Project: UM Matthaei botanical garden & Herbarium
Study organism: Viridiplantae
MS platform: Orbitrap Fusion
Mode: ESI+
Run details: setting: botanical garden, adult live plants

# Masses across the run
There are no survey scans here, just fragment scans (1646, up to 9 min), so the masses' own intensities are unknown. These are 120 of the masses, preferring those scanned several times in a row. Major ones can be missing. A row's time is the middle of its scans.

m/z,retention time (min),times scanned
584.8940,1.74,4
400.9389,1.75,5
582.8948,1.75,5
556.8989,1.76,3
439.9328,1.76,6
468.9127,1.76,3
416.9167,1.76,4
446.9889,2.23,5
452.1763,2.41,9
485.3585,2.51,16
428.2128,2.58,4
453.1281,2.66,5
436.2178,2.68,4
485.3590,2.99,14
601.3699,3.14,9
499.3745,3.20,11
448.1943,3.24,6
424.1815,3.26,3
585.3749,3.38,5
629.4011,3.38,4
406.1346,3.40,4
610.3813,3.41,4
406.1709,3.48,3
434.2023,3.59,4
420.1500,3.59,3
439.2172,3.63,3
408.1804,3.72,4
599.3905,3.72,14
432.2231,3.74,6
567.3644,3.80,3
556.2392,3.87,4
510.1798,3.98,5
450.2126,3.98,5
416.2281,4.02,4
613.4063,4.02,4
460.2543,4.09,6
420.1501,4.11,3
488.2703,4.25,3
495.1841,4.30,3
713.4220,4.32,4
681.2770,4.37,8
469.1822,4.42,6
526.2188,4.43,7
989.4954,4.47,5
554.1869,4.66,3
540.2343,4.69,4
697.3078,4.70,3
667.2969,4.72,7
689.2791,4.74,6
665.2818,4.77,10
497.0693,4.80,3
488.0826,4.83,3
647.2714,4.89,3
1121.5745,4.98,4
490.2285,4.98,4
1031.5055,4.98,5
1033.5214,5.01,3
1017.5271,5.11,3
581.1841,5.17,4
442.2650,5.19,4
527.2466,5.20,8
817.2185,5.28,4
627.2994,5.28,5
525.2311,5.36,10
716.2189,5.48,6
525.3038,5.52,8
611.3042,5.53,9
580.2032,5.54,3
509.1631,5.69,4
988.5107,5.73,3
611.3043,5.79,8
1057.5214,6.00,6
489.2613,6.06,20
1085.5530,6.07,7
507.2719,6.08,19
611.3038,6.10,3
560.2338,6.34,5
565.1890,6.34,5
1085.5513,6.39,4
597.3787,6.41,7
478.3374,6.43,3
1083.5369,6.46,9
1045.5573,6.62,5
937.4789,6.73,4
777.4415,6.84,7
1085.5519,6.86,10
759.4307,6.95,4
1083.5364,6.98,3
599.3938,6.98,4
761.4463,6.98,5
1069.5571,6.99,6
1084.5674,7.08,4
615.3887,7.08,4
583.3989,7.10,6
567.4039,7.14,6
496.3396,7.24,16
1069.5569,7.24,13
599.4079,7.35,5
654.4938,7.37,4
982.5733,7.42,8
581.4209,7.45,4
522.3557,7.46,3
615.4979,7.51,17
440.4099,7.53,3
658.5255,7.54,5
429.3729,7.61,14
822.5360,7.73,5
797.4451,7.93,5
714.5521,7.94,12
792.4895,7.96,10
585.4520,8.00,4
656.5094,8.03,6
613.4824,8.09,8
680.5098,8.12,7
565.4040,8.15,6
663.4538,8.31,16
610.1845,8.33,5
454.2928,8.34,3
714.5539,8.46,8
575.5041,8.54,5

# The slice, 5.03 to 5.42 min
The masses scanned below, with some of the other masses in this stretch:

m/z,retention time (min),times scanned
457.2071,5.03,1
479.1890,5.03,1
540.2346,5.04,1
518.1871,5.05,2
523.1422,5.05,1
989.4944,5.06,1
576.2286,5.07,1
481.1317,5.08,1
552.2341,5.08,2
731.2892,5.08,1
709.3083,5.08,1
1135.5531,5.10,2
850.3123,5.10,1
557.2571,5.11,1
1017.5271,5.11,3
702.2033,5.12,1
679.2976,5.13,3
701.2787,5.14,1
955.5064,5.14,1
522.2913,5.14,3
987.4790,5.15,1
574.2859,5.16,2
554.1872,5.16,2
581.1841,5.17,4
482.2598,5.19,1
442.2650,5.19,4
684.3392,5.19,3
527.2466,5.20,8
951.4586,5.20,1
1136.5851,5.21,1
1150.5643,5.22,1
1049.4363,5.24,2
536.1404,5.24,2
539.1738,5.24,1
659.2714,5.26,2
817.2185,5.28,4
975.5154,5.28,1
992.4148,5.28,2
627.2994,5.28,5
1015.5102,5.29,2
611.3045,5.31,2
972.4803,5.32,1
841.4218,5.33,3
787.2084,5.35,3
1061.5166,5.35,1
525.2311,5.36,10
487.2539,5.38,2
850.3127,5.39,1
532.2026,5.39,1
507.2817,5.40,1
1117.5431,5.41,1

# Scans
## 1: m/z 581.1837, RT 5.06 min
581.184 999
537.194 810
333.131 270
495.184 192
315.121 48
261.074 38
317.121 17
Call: Ion C25H34NaO14+, likely [M+Na]+ of C25H34O14; structure open. Confidence 0.98.
Peak formulas, by exact mass:
- 581.184 = C25H34NaO14+ (precursor)
- 537.194 = C24H34NaO12+ (CO2 lost)
- 495.184 = C22H32NaO11+ (C3H2O3 lost)
- 333.131 = C16H22NaO6+
- 315.121 = C16H20NaO5+
- 261.074 = C12H14NaO5+

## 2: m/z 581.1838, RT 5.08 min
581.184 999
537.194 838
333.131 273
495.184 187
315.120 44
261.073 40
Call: Ion C25H34NaO14+, likely [M+Na]+ of C25H34O14; structure open. Confidence 0.98.
Peak formulas, by exact mass:
- 581.184 = C25H34NaO14+ (precursor)
- 537.194 = C24H34NaO12+ (CO2 lost)
- 495.184 = C22H32NaO11+ (C3H2O3 lost)
- 333.131 = C16H22NaO6+
- 315.120 = C16H20NaO5+
- 261.073 = C12H14NaO5+

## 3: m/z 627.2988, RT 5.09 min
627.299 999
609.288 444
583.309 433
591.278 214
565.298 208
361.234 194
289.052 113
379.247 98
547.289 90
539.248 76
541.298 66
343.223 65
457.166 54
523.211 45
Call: Ion C29H48NaO13+, likely [M+Na]+ of C29H48O13; structure open. Confidence 0.93.
Peak formulas, by exact mass:
- 627.299 = C29H48NaO13+ (precursor)
- 609.288 = C29H46NaO12+ (H2O lost)
- 583.309 = C28H48NaO11+ (CO2 lost)
- 565.298 = C28H46NaO10+ (CH2O3 lost)
- 547.289 = C28H44NaO9+ (CH4O4 lost)
- 541.298 = C26H46NaO10+ (C3H2O3 lost)
- 361.234 = C20H34NaO4+
- 289.052 = C9H14NaO9+

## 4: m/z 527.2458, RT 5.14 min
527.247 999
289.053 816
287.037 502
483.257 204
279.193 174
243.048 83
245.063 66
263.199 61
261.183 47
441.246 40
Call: Ion C24H40NaO11+, likely [M+Na]+ of C24H40O11; structure open. Confidence 0.89.
Peak formulas, by exact mass:
- 527.247 = C24H40NaO11+ (precursor)
- 483.257 = C23H40NaO9+ (CO2 lost)
- 441.246 = C21H38NaO8+ (C3H2O3 lost)
- 289.053 = C9H14NaO9+
- 287.037 = C9H12NaO9+
- 279.193 = C15H28NaO3+
- 263.199 = C15H28NaO2+
- 261.183 = C15H26NaO2+
- 245.063 = C8H14NaO7+
- 243.048 = C8H12NaO7+

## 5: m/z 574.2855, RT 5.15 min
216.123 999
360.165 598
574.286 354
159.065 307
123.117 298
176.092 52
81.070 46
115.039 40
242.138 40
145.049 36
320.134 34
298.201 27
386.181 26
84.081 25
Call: Ion formula probably C27H44NO12+. Confidence 0.78.
Peak formulas, by exact mass:
- 574.286 = C27H44NO12+ (precursor)
- 360.165 = C16H26NO8+
- 242.138 = C12H20NO4+
- 216.123 = C10H18NO4+
- 176.092 = C7H14NO4+
- 159.065 = C7H11O4+
- 123.117 = C9H15+
- 115.039 = C5H7O3+
- 81.070 = C6H9+

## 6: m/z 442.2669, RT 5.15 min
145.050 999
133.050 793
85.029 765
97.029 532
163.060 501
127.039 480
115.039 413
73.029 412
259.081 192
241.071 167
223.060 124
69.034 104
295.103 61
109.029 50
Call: Putatively 2-octoxy-6-[[(2S,3R,4S,5R)-3,4,5-trihydroxyoxan-2-yl]oxymethyl]oxane-3,4,5-triol (C19H36O10, [M+NH4]+): CCCCCCCCOC1OC(COC2OCC(O)C(O)C2O)C(O)C(O)C1O Stereochemistry is not determined.
Peak formulas, by exact mass:
- 241.071 = C11H13O6+
- 223.060 = C11H11O5+
- 163.060 = C6H11O5+
- 145.050 = C6H9O4+
- 133.050 = C5H9O4+
- 127.039 = C6H7O3+
- 115.039 = C5H7O3+
- 109.029 = C6H5O2+
- 97.029 = C5H5O2+
- 85.029 = C4H5O2+
- 73.029 = C3H5O2+
- 69.034 = C4H5O+

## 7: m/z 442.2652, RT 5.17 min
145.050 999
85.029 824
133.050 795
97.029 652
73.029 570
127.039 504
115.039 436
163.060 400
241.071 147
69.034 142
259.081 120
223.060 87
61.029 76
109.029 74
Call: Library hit: 2-octoxy-6-[[(2S,3R,4S,5R)-3,4,5-trihydroxyoxan-2-yl]oxymethyl]oxane-3,4,5-triol; C19H36O10; [M+NH4]+; CCCCCCCCOC1OC(COC2OCC(O)C(O)C2O)C(O)C(O)C1O. Stereochemistry is not determined.
Peak formulas, by exact mass:
- 241.071 = C11H13O6+
- 223.060 = C11H11O5+
- 163.060 = C6H11O5+
- 145.050 = C6H9O4+
- 133.050 = C5H9O4+
- 127.039 = C6H7O3+
- 115.039 = C5H7O3+
- 109.029 = C6H5O2+
- 97.029 = C5H5O2+
- 85.029 = C4H5O2+
- 73.029 = C3H5O2+
- 69.034 = C4H5O+
- 61.029 = C2H5O2+

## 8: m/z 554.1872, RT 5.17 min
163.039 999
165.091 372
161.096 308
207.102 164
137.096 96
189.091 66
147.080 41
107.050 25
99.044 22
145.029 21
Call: Ion C25H32NO13+, likely [M+NH4]+ of C25H28O13; structure open. A better scan would help confirm this. Confidence 0.87.
Peak formulas, by exact mass:
- 207.102 = C12H15O3+
- 189.091 = C12H13O2+
- 165.091 = C10H13O2+
- 163.039 = C9H7O3+
- 161.096 = C11H13O+
- 147.080 = C10H11O+
- 137.096 = C9H13O+

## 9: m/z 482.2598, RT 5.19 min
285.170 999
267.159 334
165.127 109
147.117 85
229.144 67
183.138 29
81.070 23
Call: Ion C21H40NO11+, likely [M+NH4]+ of C21H36O11; structure open. Confidence 0.93.
Peak formulas, by exact mass:
- 285.170 = C15H25O5+
- 229.144 = C12H21O4+
- 165.127 = C11H17O+
- 147.117 = C11H15+

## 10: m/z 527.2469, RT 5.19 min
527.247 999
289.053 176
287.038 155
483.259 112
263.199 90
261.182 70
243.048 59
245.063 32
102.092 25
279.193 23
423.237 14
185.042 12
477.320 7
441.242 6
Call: Ion C24H40NaO11+, likely [M+Na]+ of C24H40O11; structure open. Confidence 0.87.
Peak formulas, by exact mass:
- 527.247 = C24H40NaO11+ (precursor)
- 483.259 = C23H40NaO9+ (CO2 lost)
- 289.053 = C9H14NaO9+
- 287.038 = C9H12NaO9+
- 279.193 = C15H28NaO3+
- 263.199 = C15H28NaO2+
- 261.182 = C15H26NaO2+
- 245.063 = C8H14NaO7+
- 243.048 = C8H12NaO7+
- 185.042 = C6H10NaO5+

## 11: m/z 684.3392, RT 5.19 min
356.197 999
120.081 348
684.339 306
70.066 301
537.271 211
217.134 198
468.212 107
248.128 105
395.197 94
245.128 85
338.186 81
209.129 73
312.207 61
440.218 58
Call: Ion C38H46N5O7+, likely [M+H]+ of C38H45N5O7; structure open. Confidence 0.87.
Peak formulas, by exact mass:
- 684.339 = C38H46N5O7+ (precursor)
- 537.271 = C29H37N4O6+
- 468.212 = C25H30N3O6+
- 440.218 = C24H30N3O5+
- 395.197 = C23H27N2O4+
- 356.197 = C20H26N3O3+
- 338.186 = C20H24N3O2+
- 312.207 = C19H26N3O+
- 248.128 = C14H18NO3+
- 245.128 = C14H17N2O2+
- 217.134 = C13H17N2O+
- 209.129 = C11H17N2O2+
- 120.081 = C8H10N+
- 70.066 = C4H8N+

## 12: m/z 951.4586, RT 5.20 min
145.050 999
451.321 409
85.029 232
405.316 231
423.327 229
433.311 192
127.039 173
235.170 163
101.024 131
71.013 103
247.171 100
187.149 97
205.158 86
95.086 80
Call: Ion formula probably C46H72NaO19+. Another ion of the same compound would help confirm this. Confidence 0.55.
Peak formulas, by exact mass:
- 451.321 = C30H43O3+
- 433.311 = C30H41O2+
- 423.327 = C29H43O2+
- 405.316 = C29H41O+
- 235.170 = C15H23O2+
- 205.158 = C14H21O+
- 187.149 = C14H19+
- 145.050 = C6H9O4+
- 127.039 = C6H7O3+
- 101.024 = C4H5O3+
- 95.086 = C7H11+
- 85.029 = C4H5O2+
- 71.013 = C3H3O2+

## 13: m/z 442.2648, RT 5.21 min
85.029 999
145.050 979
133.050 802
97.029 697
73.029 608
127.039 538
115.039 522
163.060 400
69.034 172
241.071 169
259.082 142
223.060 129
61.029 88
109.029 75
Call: [M+NH4]+, C19H36O10, CCCCCCCCOC1OC(COC2OCC(O)C(O)C2O)C(O)C(O)C1O, 2-octoxy-6-[[(2S,3R,4S,5R)-3,4,5-trihydroxyoxan-2-yl]oxymethyl]oxane-3,4,5-triol [level 2] Regioisomers cannot be ruled out by MS2.
Peak formulas, by exact mass:
- 241.071 = C11H13O6+
- 223.060 = C11H11O5+
- 163.060 = C6H11O5+
- 145.050 = C6H9O4+
- 133.050 = C5H9O4+
- 127.039 = C6H7O3+
- 115.039 = C5H7O3+
- 109.029 = C6H5O2+
- 97.029 = C5H5O2+
- 85.029 = C4H5O2+
- 73.029 = C3H5O2+
- 69.034 = C4H5O+
- 61.029 = C2H5O2+

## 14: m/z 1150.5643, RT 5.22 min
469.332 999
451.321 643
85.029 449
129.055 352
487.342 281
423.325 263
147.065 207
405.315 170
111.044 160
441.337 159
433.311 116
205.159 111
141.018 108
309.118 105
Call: Ion C54H88NO25+, likely [M+NH4]+ of C54H84O25; structure open. Confidence 0.83. Class: Prenol lipids.
Peak formulas, by exact mass:
- 487.342 = C30H47O5+
- 469.332 = C30H45O4+
- 451.321 = C30H43O3+
- 441.337 = C29H45O3+
- 433.311 = C30H41O2+
- 423.325 = C29H43O2+
- 405.315 = C29H41O+
- 309.118 = C12H21O9+
- 205.159 = C14H21O+
- 147.065 = C6H11O4+
- 141.018 = C6H5O4+
- 129.055 = C6H9O3+
- 111.044 = C6H7O2+
- 85.029 = C4H5O2+

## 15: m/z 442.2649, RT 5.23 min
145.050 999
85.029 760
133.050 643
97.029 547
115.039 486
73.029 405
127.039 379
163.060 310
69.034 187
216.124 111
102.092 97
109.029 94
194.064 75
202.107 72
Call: Composition C19H40NO10+; not identified further. Confidence 1.00.
Peak formulas, by exact mass:
- 216.124 = C10H18NO4+
- 202.107 = C9H16NO4+
- 163.060 = C6H11O5+
- 145.050 = C6H9O4+
- 133.050 = C5H9O4+
- 127.039 = C6H7O3+
- 115.039 = C5H7O3+
- 109.029 = C6H5O2+
- 97.029 = C5H5O2+
- 85.029 = C4H5O2+
- 73.029 = C3H5O2+
- 69.034 = C4H5O+

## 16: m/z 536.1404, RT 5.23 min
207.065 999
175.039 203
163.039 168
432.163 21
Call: Composition C24H26NO13+; not identified further. Confidence 1.00.
Peak formulas, by exact mass:
- 207.065 = C11H11O4+
- 175.039 = C10H7O3+
- 163.039 = C9H7O3+

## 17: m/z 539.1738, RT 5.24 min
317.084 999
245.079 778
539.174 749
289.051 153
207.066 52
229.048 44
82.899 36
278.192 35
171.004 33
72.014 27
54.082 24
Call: Ion C23H32NaO13+, likely [M+Na]+ of C23H32O13; structure open. Confidence 0.98.
Peak formulas, by exact mass:
- 539.174 = C23H32NaO13+ (precursor)
- 317.084 = C11H18NaO9+
- 245.079 = C12H14NaO4+
- 229.048 = C11H10NaO4+
- 207.066 = C11H11O4+

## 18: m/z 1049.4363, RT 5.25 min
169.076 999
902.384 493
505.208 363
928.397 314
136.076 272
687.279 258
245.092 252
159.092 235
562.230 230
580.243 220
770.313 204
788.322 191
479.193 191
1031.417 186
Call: Ion C52H61N10O14+, likely [M+H]+ of C52H60N10O14; structure open. Confidence 0.83.
Peak formulas, by exact mass:
- 245.092 = C13H13N2O3+
- 169.076 = C11H9N2+
- 159.092 = C10H11N2+
- 136.076 = C8H10NO+

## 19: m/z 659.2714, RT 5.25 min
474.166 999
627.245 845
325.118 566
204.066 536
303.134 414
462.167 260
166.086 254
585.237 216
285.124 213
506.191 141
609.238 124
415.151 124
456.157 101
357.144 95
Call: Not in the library, but it fragments like Ep-PxB-6 (C=CC1=C(C)C(=Cc2[nH]c(C3c4[nH]c(Cc5[nH]c(C=O)c(C)c5CCO)c(C)c4C(=O)C3C(=O)OC)c(CCC(=O)O)c2C)NC1=O) offset by +15.9949 = +O. That gives C35H38N4O9 ([M+H]+). Reads as an extra oxygen (hydroxylated or oxidized form). The link is tentative.
Peak formulas, by exact mass:
- 627.245 = C34H35N4O8+ (CH4O lost)
- 609.238 = C34H33N4O7+
- 506.191 = C27H28N3O7+
- 474.166 = C26H24N3O6+
- 462.167 = C25H24N3O6+
- 415.151 = C21H23N2O7+
- 357.144 = C19H21N2O5+
- 325.118 = C18H17N2O4+
- 303.134 = C16H19N2O4+
- 285.124 = C16H17N2O3+
- 204.066 = C11H10NO3+
- 166.086 = C9H12NO2+

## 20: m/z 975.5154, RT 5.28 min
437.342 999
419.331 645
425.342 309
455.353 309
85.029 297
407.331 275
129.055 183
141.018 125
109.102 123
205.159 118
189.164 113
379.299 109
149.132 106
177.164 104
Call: Tentatively CC1OC(OC2C(OC3C(OC4CCC5(C)C(CCC6(C)C5CC=C5C7CC(C)(CO)C(O)C(O)C7(C)CCC56C)C4(C)CO)OC(C(=O)O)C(O)C3O)OC(CO)C(O)C2O)C(O)C(O)C1O or a related isomer (C48H78O20, [M+H]+). Confidence 0.51. Class: Prenol lipids.
Peak formulas, by exact mass:
- 455.353 = C30H47O3+
- 437.342 = C30H45O2+
- 425.342 = C29H45O2+
- 419.331 = C30H43O+
- 407.331 = C29H43O+
- 379.299 = C27H39O+
- 205.159 = C14H21O+
- 189.164 = C14H21+
- 177.164 = C13H21+
- 149.132 = C11H17+
- 141.018 = C6H5O4+
- 129.055 = C6H9O3+
- 109.102 = C8H13+
- 85.029 = C4H5O2+

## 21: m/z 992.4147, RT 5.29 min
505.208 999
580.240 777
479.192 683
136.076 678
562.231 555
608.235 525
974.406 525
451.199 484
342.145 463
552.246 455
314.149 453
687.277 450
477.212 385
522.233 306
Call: Level 2: Legumenin | C50H57N9O13 | [M+H]+ | CC(C)C1NC(=O)C2NC(=O)C(Cc3ccc(O)cc3)NC(=O)C3CCCN3C(=O)C3CC(Oc4ccc(cc4)CC(NC1=O)C(=O)NC(C(C)O)C(=O)NC(C(=O)O)Cc1cn2c2ccccc12)C(=O)N3.
Peak formulas, by exact mass:
- 974.406 = C50H56N9O12+ (H2O lost)
- 342.145 = C18H20N3O4+
- 136.076 = C8H10NO+ tyrosine immonium

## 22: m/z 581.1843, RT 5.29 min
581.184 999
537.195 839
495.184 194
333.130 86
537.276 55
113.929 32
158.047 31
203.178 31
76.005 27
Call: Ion C25H34NaO14+, likely [M+Na]+ of C25H34O14; structure open. Confidence 0.96.
Peak formulas, by exact mass:
- 581.184 = C25H34NaO14+ (precursor)
- 537.195 = C24H34NaO12+ (CO2 lost)
- 495.184 = C22H32NaO11+ (C3H2O3 lost)
- 333.130 = C16H22NaO6+

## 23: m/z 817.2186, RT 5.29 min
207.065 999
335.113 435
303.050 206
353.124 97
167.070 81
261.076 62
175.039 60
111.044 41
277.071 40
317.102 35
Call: Composition C38H41O20+; not identified further. Confidence 1.00.
Peak formulas, by exact mass:
- 353.124 = C17H21O8+
- 335.113 = C17H19O7+
- 303.050 = C15H11O7+
- 277.071 = C14H13O6+
- 261.076 = C14H13O5+
- 207.065 = C11H11O4+
- 175.039 = C10H7O3+
- 167.070 = C9H11O3+
- 111.044 = C6H7O2+

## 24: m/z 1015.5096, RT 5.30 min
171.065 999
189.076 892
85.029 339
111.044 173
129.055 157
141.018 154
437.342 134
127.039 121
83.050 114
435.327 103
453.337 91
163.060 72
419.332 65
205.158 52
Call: Composition C50H79O21+; not identified further. Confidence 0.98.
Peak formulas, by exact mass:
- 453.337 = C30H45O3+
- 437.342 = C30H45O2+
- 435.327 = C30H43O2+
- 419.332 = C30H43O+
- 205.158 = C14H21O+
- 189.076 = C8H13O5+
- 171.065 = C8H11O4+
- 163.060 = C6H11O5+
- 141.018 = C6H5O4+
- 129.055 = C6H9O3+
- 127.039 = C6H7O3+
- 111.044 = C6H7O2+
- 85.029 = C4H5O2+
- 83.050 = C5H7O+

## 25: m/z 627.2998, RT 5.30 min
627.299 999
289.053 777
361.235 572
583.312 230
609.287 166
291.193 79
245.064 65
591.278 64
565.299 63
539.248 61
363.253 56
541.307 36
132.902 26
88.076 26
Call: Ion C29H48NaO13+, likely [M+Na]+ of C29H48O13; structure open. Confidence 0.97.
Peak formulas, by exact mass:
- 627.299 = C29H48NaO13+ (precursor)
- 609.287 = C29H46NaO12+ (H2O lost)
- 565.299 = C28H46NaO10+ (CH2O3 lost)
- 363.253 = C22H35O4+
- 361.235 = C20H34NaO4+
- 291.193 = C16H28NaO3+
- 289.053 = C9H14NaO9+
- 245.064 = C8H14NaO7+

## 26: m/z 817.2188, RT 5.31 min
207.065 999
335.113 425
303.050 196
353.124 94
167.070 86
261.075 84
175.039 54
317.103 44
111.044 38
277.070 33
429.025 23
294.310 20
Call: Composition C38H41O20+; not identified further. Confidence 1.00.
Peak formulas, by exact mass:
- 353.124 = C17H21O8+
- 335.113 = C17H19O7+
- 317.103 = C17H17O6+
- 303.050 = C15H11O7+
- 261.075 = C14H13O5+
- 207.065 = C11H11O4+
- 175.039 = C10H7O3+
- 167.070 = C9H11O3+

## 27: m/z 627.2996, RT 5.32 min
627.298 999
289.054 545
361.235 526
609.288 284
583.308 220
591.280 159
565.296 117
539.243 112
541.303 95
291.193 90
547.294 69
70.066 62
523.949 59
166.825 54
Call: Level 4: C33H40F2N4O6 | [M+H]+.
Peak formulas, by exact mass:
- 627.298 = C33H41F2N4O6+ (precursor)
- 609.288 = C33H39F2N4O5+ (H2O lost)
- 591.280 = C33H37F2N4O4+ (2 H2O lost)
- 583.308 = C32H41F2N4O4+ (CO2 lost)
- 541.303 = C29H41N4O6+ (C4F2 lost)
- 539.243 = C29H34FN3O6+•
- 361.235 = C23H31F2O+
- 70.066 = C4H8N+

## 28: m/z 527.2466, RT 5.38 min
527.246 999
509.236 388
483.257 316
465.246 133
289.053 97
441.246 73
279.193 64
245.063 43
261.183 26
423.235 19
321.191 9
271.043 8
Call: Ion C24H40NaO11+, likely [M+Na]+ of C24H40O11; structure open. Confidence 0.74.
Peak formulas, by exact mass:
- 527.246 = C24H40NaO11+ (precursor)
- 509.236 = C24H38NaO10+ (H2O lost)
- 483.257 = C23H40NaO9+ (CO2 lost)
- 465.246 = C23H38NaO8+ (CH2O3 lost)
- 441.246 = C21H38NaO8+ (C3H2O3 lost)
- 423.235 = C21H36NaO7+
- 289.053 = C9H14NaO9+
- 279.193 = C15H28NaO3+
- 261.183 = C15H26NaO2+
- 245.063 = C8H14NaO7+

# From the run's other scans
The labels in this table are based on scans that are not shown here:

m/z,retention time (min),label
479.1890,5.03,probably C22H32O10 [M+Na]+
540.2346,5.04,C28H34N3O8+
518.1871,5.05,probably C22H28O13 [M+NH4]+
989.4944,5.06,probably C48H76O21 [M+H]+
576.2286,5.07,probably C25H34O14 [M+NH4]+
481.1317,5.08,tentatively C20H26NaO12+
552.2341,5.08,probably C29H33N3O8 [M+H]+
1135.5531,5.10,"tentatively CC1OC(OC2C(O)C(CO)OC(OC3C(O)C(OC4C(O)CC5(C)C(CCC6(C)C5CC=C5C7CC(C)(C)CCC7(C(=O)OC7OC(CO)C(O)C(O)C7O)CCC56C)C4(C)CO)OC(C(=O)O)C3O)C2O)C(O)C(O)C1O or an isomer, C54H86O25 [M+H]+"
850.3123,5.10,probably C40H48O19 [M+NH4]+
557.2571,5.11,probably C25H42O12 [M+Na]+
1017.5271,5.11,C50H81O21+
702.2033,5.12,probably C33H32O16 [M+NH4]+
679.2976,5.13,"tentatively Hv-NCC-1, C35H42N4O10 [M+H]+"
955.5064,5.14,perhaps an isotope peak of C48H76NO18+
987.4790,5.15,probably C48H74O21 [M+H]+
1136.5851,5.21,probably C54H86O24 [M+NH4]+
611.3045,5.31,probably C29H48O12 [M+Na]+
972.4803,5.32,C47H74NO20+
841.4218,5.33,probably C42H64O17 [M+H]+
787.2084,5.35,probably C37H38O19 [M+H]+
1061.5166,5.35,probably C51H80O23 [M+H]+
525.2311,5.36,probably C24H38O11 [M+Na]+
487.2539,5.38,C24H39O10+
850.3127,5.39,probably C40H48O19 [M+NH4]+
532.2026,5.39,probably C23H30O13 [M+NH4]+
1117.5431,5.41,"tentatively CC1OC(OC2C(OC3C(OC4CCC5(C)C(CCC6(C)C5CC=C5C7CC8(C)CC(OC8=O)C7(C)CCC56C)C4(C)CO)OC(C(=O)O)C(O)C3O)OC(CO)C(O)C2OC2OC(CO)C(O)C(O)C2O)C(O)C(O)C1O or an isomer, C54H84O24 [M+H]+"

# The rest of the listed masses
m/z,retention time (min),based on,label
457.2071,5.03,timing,probably [M+H]+ of the molecule that gives 479.1890 (C22H32O10)
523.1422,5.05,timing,probably [M+Na]+ of the molecule that gives 518.1871 (C22H28O13)
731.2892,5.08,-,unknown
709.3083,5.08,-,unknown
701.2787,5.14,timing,probably [M+Na]+ of the molecule that gives 679.2976 (tentatively Hv-NCC-1)
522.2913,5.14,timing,probably [M+NH4]+ of the molecule that gives 527.2466 (C24H40O11)
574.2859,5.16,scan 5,tentatively C27H44NO12+
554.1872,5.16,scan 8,probably C25H28O13 [M+NH4]+
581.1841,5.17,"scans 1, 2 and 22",probably C25H34O14 [M+Na]+
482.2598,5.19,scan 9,probably C21H36O11 [M+NH4]+
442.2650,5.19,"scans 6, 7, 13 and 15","putatively 2-octoxy-6-[[(2S,3R,4S,5R)-3,4,5-trihydroxyoxan-2-yl]oxymethyl]oxane-3,4,5-triol or an isomer, C19H36O10 [M+NH4]+"
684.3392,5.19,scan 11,probably C38H45N5O7 [M+H]+
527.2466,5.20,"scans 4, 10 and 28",probably C24H40O11 [M+Na]+
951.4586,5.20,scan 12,tentatively C46H72NaO19+
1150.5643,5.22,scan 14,probably C54H84O25 [M+NH4]+
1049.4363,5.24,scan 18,probably C52H60N10O14 [M+H]+
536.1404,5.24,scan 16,C24H26NO13+
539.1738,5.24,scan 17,probably C23H32O13 [M+Na]+
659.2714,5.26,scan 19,probably C35H38N4O9 [M+H]+
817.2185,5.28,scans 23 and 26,C38H41O20+
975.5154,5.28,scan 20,"tentatively CC1OC(OC2C(OC3C(OC4CCC5(C)C(CCC6(C)C5CC=C5C7CC(C)(CO)C(O)C(O)C7(C)CCC56C)C4(C)CO)OC(C(=O)O)C(O)C3O)OC(CO)C(O)C2O)C(O)C(O)C1O or an isomer, C48H78O20 [M+H]+"
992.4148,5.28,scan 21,"putatively Legumenin, C50H57N9O13 [M+H]+"
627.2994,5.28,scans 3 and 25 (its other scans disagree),probably C29H48O13 [M+Na]+
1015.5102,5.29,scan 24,C50H79O21+
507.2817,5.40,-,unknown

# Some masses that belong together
- At 5.03 min, 2 masses probably come from one molecule, C22H32O10: 479.1890 [M+Na]+ and 457.2071 [M+H]+.
- At 5.05 min, 2 masses probably come from one molecule, C22H28O13: 518.1871 [M+NH4]+ and 523.1422 [M+Na]+.
- At 5.13 min, 2 masses probably come from one molecule, tentatively Hv-NCC-1 (C35H42N4O10): 679.2976 [M+H]+ and 701.2787 [M+Na]+.
- At 5.20 min, 2 masses probably come from one molecule, C24H40O11: 527.2466 [M+Na]+ and 522.2913 [M+NH4]+.